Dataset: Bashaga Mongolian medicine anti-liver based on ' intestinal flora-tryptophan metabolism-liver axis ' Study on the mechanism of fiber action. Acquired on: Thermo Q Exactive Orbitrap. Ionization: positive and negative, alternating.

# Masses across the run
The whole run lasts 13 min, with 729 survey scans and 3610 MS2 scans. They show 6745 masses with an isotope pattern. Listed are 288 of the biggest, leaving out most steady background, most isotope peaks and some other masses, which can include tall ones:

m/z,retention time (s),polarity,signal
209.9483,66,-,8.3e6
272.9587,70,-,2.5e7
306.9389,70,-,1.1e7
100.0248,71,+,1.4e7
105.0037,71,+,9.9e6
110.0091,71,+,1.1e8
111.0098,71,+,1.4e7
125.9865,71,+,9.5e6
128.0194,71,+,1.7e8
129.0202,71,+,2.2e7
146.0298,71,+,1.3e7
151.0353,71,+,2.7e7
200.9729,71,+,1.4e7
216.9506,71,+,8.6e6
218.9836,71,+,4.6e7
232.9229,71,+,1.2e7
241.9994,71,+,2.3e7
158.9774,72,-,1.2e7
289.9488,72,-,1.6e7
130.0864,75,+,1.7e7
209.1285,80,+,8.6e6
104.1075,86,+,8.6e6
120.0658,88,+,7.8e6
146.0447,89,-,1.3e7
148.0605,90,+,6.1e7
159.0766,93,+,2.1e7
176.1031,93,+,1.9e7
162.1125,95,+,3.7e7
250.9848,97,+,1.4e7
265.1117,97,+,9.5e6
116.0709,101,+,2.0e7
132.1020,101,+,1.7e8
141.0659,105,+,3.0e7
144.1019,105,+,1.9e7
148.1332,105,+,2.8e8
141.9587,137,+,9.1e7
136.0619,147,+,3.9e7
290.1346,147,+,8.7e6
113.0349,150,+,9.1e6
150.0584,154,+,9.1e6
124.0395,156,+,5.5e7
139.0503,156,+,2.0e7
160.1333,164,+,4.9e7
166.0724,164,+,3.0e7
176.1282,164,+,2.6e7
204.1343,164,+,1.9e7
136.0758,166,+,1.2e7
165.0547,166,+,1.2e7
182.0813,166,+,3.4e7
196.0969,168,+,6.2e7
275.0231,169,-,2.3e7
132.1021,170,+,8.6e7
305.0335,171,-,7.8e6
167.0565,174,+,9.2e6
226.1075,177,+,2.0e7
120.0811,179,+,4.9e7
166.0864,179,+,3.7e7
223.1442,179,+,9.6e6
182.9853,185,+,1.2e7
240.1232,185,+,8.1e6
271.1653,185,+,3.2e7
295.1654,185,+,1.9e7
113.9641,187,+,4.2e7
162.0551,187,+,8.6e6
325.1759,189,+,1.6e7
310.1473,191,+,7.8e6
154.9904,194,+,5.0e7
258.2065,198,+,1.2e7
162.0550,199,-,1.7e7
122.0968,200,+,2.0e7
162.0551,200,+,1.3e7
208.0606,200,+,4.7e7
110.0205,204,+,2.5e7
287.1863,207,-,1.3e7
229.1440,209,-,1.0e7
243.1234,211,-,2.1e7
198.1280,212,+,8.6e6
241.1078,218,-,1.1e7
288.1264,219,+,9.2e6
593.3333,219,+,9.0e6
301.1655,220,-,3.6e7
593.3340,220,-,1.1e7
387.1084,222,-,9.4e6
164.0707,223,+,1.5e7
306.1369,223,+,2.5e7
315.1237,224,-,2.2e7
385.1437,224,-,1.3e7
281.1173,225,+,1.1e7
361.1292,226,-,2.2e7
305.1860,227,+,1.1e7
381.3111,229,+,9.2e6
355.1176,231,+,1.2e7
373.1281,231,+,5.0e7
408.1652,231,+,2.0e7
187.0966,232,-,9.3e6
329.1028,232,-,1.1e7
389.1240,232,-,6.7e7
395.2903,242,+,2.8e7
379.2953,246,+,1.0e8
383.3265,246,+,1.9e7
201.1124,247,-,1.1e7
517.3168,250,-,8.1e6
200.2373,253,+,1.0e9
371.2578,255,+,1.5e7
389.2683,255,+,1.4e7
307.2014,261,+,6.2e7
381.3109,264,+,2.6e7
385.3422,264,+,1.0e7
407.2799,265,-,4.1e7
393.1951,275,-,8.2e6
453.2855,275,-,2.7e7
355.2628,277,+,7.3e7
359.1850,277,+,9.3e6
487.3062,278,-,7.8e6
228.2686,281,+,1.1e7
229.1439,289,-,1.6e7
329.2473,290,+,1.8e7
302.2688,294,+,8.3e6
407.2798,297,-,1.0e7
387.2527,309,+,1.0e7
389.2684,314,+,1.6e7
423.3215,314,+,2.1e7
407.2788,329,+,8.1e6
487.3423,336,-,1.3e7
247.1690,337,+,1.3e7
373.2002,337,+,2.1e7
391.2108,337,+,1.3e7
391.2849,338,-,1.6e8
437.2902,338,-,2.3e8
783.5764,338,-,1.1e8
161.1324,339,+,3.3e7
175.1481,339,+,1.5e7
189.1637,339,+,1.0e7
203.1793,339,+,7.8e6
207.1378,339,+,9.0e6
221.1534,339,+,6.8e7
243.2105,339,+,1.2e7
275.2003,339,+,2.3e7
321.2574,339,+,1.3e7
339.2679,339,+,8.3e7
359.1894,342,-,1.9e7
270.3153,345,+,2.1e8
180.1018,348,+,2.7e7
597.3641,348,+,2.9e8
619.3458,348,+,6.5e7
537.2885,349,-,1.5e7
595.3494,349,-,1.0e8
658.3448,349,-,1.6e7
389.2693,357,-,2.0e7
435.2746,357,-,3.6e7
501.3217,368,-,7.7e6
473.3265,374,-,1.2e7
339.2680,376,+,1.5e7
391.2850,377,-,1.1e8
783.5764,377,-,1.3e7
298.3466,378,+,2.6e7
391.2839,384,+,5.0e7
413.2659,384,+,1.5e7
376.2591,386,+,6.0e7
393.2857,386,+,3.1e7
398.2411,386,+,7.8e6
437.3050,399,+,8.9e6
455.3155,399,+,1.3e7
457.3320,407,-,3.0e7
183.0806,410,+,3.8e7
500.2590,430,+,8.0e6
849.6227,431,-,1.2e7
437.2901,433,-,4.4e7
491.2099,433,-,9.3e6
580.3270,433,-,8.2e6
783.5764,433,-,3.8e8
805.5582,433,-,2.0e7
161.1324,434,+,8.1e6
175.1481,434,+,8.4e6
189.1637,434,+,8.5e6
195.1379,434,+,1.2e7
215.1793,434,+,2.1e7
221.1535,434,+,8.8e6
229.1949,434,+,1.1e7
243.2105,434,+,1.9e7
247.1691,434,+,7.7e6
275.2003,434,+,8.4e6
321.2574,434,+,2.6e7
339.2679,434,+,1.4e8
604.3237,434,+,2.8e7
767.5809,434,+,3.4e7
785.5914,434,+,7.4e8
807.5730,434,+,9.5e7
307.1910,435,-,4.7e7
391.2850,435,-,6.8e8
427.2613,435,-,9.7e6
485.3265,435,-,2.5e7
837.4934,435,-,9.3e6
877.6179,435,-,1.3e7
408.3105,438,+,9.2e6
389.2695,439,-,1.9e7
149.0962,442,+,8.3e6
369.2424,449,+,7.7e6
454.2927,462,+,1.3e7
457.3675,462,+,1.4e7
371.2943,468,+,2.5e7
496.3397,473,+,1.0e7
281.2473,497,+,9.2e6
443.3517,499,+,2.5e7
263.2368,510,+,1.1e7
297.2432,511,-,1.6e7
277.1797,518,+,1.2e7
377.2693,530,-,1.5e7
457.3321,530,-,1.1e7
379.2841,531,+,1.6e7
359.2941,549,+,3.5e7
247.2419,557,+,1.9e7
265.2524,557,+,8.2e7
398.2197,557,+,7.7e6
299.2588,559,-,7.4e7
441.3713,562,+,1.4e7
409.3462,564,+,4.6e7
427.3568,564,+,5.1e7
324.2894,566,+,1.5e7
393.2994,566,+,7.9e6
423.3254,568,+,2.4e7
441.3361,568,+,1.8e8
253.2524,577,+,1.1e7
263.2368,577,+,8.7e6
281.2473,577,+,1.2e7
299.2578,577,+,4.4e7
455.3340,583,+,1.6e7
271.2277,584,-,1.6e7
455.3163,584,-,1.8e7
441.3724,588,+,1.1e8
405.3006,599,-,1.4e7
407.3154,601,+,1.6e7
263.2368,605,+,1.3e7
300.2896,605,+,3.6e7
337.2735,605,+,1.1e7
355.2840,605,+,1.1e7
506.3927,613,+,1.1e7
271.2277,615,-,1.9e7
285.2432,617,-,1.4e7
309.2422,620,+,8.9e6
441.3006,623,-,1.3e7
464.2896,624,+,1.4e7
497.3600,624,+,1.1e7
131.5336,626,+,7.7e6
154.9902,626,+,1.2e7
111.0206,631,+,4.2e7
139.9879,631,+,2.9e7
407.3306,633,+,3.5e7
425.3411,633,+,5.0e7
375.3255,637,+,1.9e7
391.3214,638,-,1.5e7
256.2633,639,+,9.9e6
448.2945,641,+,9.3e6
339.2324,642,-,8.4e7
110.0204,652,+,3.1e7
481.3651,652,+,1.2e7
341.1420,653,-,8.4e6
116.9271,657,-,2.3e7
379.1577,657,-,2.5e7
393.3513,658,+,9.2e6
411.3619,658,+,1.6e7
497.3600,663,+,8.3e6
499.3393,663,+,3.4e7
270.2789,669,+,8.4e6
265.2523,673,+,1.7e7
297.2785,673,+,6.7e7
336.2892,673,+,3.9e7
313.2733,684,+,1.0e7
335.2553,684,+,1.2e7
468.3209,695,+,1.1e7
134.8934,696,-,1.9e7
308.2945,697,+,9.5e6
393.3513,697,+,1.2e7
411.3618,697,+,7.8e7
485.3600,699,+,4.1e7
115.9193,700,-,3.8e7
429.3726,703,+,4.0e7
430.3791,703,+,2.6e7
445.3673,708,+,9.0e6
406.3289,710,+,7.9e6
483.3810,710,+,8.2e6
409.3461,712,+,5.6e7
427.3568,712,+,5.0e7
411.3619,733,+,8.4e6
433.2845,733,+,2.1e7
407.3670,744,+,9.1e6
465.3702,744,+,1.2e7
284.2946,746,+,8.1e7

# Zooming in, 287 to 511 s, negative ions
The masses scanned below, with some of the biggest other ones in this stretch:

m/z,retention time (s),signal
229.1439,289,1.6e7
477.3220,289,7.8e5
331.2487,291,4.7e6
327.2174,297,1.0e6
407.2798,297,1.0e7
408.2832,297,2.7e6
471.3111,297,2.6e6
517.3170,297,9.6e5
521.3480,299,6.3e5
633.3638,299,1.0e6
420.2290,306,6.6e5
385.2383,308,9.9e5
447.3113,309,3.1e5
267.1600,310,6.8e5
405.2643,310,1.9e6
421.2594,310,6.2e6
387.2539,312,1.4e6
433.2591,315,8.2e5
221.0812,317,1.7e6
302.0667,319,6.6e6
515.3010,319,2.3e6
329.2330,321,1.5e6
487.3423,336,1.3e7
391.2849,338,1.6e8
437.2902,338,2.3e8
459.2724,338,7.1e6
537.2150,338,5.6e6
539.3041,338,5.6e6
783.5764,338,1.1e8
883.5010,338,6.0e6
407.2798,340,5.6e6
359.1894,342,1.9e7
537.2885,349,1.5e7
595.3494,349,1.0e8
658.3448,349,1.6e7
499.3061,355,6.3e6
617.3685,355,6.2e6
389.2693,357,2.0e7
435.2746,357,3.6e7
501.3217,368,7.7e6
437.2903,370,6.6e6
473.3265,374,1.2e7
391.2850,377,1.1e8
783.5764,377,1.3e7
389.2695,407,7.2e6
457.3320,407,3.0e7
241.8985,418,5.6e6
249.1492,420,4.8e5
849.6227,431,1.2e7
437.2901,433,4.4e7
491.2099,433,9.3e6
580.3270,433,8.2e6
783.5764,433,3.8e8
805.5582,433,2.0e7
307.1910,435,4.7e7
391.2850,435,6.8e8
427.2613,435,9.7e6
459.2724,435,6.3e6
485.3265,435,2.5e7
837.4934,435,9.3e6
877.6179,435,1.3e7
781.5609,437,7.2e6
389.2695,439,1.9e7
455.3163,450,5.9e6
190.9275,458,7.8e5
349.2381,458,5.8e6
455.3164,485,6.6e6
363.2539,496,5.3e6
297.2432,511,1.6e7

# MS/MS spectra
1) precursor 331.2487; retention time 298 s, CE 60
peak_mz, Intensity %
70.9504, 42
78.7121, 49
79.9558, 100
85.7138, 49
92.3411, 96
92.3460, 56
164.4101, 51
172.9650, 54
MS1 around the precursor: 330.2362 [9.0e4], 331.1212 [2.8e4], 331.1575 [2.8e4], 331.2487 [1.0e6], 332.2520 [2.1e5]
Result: Tentative composition C18H35O5-. Some main peaks are unassigned, so the spectrum may be mixed.

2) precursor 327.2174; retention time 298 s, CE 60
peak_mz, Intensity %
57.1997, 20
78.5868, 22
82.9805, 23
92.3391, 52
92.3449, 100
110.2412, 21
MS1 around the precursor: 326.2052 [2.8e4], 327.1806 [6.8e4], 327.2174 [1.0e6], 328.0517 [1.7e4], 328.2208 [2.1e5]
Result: Tentative composition C18H31O5-. This scan alone may not settle the call. Some main peaks are unassigned, so the spectrum may be mixed.

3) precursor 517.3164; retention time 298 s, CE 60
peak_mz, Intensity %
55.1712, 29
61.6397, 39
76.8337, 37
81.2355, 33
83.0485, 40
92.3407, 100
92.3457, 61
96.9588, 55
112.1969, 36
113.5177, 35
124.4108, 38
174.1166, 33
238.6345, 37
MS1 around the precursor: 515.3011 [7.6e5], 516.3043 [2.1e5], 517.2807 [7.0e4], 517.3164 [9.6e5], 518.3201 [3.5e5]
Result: Tentative composition C30H45O7-. This scan alone may not settle the call. Some main peaks are unassigned, so the spectrum may be mixed.

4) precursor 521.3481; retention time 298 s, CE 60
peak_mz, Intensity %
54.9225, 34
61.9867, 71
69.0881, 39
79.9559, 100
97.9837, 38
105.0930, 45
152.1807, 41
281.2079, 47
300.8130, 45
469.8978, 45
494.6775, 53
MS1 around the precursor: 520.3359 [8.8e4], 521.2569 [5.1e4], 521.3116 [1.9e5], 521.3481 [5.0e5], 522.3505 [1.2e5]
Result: Tentative composition C30H49O7-. This ion alone may not settle the call. Some main peaks are unassigned, so the spectrum may be mixed.

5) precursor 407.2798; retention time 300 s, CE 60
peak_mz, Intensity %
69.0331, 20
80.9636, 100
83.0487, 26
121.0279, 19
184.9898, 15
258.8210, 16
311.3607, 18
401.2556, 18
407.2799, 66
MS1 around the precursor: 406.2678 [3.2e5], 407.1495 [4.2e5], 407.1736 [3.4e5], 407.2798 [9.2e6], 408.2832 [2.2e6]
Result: Tentative composition C24H39O5-. This scan alone may not settle the call. Some main peaks are unassigned, so the spectrum may be mixed.

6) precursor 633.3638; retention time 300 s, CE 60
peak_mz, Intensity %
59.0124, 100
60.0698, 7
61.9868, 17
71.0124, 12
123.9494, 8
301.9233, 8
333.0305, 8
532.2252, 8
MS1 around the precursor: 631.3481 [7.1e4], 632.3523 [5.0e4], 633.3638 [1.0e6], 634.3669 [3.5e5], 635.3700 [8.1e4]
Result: Tentative composition C35H53O10-.

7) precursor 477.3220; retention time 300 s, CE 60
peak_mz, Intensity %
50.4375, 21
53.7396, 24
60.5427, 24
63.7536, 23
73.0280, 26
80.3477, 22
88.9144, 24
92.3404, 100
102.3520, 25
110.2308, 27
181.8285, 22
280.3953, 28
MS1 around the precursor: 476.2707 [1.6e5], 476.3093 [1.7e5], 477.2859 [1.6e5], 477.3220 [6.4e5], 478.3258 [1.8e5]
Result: Tentative composition C28H45O6-. Some main peaks are unassigned, so the spectrum may be mixed.

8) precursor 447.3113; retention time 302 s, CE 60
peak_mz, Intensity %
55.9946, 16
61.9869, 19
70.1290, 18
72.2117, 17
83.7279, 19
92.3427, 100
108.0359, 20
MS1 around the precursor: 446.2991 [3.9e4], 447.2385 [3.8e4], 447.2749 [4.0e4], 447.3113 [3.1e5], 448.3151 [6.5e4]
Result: Tentative composition C27H43O5-. This ion alone may not settle the call. Some main peaks are unassigned, so the spectrum may be mixed.

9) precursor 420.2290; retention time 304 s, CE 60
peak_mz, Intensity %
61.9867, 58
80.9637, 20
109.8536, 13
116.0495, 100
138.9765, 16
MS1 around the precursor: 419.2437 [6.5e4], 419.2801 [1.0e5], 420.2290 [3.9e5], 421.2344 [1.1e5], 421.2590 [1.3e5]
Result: Tentative composition C25H30N3O3-. Some main peaks are unassigned, so the spectrum may be mixed.

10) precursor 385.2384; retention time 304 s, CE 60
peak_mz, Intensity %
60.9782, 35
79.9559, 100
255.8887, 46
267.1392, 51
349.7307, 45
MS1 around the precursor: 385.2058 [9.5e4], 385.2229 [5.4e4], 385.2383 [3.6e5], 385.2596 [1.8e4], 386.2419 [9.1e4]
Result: Tentative composition C24H33O4-. Some main peaks are unassigned, so the spectrum may be mixed.

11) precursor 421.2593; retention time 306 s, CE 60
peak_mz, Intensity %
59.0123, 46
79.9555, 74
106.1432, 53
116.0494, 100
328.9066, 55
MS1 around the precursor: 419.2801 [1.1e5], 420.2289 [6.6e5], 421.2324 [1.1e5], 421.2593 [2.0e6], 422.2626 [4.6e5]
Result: Tentative composition C24H37O6-. Some main peaks are unassigned, so the spectrum may be mixed.

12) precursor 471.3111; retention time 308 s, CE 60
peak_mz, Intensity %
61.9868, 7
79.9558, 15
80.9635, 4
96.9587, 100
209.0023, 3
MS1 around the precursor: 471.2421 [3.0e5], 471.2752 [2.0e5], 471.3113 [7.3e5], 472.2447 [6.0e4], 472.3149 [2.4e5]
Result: Tentative composition C29H43O5-. This ion alone may not settle the call. Some main peaks are unassigned, so the spectrum may be mixed.

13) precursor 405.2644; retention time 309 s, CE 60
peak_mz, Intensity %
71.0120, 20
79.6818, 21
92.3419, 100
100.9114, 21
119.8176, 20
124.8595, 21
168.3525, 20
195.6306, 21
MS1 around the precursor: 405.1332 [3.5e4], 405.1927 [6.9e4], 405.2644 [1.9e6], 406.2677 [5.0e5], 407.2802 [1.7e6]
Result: Tentative composition C24H37O5-. Some main peaks are unassigned, so the spectrum may be mixed.

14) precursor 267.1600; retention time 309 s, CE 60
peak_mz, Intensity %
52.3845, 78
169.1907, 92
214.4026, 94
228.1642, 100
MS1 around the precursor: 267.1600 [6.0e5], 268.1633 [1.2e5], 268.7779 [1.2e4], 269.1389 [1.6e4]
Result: Tentative composition C15H23O4-. This scan alone may not settle the call. Some main peaks are unassigned, so the spectrum may be mixed.

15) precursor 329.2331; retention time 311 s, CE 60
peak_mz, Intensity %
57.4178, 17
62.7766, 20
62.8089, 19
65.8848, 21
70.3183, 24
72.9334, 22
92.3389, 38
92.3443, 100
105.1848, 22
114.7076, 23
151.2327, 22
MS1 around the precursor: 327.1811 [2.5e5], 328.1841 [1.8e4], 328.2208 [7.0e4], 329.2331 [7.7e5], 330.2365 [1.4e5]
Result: Tentative composition C18H33O5-. This scan alone may not settle the call. Some main peaks are unassigned, so the spectrum may be mixed.

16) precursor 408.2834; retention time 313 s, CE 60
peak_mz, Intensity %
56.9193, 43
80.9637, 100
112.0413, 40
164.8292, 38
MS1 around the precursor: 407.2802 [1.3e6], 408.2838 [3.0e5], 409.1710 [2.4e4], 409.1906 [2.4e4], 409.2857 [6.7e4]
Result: Tentative composition C24H39O5-. The selected precursor is its M+1 isotope peak.

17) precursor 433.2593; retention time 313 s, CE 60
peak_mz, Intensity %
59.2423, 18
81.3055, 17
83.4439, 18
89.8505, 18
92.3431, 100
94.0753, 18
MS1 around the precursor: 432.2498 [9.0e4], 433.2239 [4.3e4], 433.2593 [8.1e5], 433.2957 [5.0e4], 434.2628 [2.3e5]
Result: Tentative composition C25H37O6-. This ion alone may not settle the call. Some main peaks are unassigned, so the spectrum may be mixed.

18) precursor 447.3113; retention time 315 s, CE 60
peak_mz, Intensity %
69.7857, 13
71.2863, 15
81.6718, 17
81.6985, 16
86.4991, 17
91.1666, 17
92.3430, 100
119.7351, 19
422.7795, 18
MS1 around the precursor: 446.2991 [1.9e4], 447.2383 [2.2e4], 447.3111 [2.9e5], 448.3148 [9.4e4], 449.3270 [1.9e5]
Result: Tentative composition C27H43O5-. This ion alone may not settle the call. Some main peaks are unassigned, so the spectrum may be mixed.

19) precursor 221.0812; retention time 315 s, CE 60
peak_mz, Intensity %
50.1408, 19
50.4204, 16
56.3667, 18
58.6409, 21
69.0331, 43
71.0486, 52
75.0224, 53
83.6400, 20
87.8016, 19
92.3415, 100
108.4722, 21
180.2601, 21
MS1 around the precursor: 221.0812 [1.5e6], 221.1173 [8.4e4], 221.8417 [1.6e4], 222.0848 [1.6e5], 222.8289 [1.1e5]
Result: Ion formula C12H13O4-; adduct and structure open. Some main peaks are unassigned, so the spectrum may be mixed.

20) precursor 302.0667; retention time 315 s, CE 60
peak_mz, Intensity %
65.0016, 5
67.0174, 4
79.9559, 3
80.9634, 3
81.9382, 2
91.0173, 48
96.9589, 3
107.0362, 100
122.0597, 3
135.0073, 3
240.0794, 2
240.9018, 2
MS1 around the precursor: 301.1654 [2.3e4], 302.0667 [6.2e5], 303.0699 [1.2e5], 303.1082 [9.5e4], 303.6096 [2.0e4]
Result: Tentative composition C15H12NO6-.

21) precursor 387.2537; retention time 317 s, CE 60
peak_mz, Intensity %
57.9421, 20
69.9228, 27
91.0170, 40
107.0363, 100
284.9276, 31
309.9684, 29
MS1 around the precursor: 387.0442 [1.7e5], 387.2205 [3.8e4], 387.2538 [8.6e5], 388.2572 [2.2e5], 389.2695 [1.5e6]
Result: Tentative composition C24H35O4-. This scan alone may not settle the call. Some main peaks are unassigned, so the spectrum may be mixed.

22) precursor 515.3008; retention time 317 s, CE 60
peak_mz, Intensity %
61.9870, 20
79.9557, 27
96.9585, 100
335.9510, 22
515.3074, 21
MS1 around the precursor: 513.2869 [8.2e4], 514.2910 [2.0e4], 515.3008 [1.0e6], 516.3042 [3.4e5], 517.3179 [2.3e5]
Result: Tentative composition C30H43O7-. This scan alone may not settle the call. Some main peaks are unassigned, so the spectrum may be mixed.

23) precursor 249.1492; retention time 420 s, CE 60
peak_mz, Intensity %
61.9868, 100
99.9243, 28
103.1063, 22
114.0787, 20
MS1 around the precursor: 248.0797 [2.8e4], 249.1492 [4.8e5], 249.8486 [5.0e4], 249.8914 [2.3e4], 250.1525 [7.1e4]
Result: Tentative composition C15H21O3-. Some main peaks are unassigned, so the spectrum may be mixed.

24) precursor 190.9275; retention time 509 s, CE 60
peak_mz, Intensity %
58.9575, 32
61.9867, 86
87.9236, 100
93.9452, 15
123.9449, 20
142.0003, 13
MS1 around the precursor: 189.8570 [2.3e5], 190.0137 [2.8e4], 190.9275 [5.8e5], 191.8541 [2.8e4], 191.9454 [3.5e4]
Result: Likely inorganic or metal-containing ion. Estimated probability 0.80.

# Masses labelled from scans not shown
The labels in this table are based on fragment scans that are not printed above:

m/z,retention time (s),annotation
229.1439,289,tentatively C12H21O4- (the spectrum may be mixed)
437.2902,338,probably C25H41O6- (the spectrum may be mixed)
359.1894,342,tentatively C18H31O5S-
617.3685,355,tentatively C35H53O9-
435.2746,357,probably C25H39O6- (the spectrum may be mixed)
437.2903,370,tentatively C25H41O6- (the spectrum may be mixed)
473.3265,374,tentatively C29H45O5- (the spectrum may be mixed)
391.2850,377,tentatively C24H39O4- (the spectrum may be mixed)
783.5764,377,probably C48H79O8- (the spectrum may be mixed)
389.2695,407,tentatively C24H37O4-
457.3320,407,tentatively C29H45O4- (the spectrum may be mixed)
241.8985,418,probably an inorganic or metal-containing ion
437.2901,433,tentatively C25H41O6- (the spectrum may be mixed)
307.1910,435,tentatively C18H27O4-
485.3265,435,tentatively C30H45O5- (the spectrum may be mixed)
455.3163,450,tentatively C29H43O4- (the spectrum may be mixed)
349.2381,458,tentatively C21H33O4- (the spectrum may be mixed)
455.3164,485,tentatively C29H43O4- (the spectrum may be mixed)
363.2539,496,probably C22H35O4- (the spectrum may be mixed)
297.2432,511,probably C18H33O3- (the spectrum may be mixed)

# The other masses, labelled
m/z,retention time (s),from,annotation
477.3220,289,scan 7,tentatively C28H45O6- (the spectrum may be mixed)
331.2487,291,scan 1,tentatively C18H35O5- (the spectrum may be mixed)
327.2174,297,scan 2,tentatively C18H31O5- (the spectrum may be mixed)
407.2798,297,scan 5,tentatively C24H39O5- (the spectrum may be mixed)
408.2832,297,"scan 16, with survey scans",probably an isotope peak of 407.2798
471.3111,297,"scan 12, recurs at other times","tentatively C29H43O5- (the spectrum may be mixed) (perhaps background, or a peak's tail)"
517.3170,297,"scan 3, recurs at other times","tentatively C30H45O7- (the spectrum may be mixed) (perhaps background, or a peak's tail)"
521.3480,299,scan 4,tentatively C30H49O7- (the spectrum may be mixed)
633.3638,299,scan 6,tentatively C35H53O10-
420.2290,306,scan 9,tentatively C25H30N3O3- (the spectrum may be mixed)
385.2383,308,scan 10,tentatively C24H33O4- (the spectrum may be mixed)
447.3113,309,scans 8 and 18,tentatively C27H43O5- (the spectrum may be mixed)
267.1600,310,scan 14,tentatively C15H23O4- (the spectrum may be mixed)
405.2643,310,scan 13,tentatively C24H37O5- (the spectrum may be mixed)
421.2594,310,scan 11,tentatively C24H37O6- (the spectrum may be mixed)
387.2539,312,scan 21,tentatively C24H35O4- (the spectrum may be mixed)
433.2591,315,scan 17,tentatively C25H37O6- (the spectrum may be mixed)
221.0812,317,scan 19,probably C12H13O4- (the spectrum may be mixed)
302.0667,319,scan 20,tentatively C15H12NO6-
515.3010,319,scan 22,tentatively C30H43O7- (the spectrum may be mixed)
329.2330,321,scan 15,tentatively C18H33O5- (the spectrum may be mixed)
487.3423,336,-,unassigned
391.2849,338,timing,probably [M-H]- of the molecule that gives 437.2902 (C24H40O4)
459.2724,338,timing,probably [M-H+HCOONa]- of the molecule that gives 437.2902 (C24H40O4)
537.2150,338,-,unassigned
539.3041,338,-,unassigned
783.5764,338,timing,probably [2M-H]- of the molecule that gives 437.2902 (C24H40O4)
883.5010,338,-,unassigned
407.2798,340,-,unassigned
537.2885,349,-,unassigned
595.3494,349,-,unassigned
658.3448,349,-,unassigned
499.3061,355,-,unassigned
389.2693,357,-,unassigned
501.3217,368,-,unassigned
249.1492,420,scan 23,tentatively C15H21O3- (the spectrum may be mixed)
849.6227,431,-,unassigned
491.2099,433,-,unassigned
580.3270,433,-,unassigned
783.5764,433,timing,probably [2M-H]- of the molecule that gives 437.2901 (tentatively C24H40O4)
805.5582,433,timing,probably [2M+Na-2H]- of the molecule that gives 437.2901 (tentatively C24H40O4)
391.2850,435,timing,probably [M-H]- of the molecule that gives 437.2901 (tentatively C24H40O4)
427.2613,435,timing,probably [M+Cl]- of the molecule that gives 437.2901 (tentatively C24H40O4)
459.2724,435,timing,probably [M-H+HCOONa]- of the molecule that gives 437.2901 (tentatively C24H40O4)
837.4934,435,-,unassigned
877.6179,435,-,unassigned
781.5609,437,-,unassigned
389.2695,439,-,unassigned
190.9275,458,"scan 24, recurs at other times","probably an inorganic or metal-containing ion (perhaps background, or a peak's tail)"

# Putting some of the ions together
- At 338 s, 4 masses probably come from one molecule, C24H40O4: 437.2902 [M+HCOO]-, 391.2849 [M-H]-, 459.2724 [M-H+HCOONa]- and 783.5764 [2M-H]-.
- At 433 s, 6 masses probably come from one molecule, C24H40O4: 437.2901 [M+HCOO]-, 391.2850 [M-H]-, 427.2613 [M+Cl]-, 459.2724 [M-H+HCOONa]-, 783.5764 [2M-H]- and 805.5582 [2M+Na-2H]-.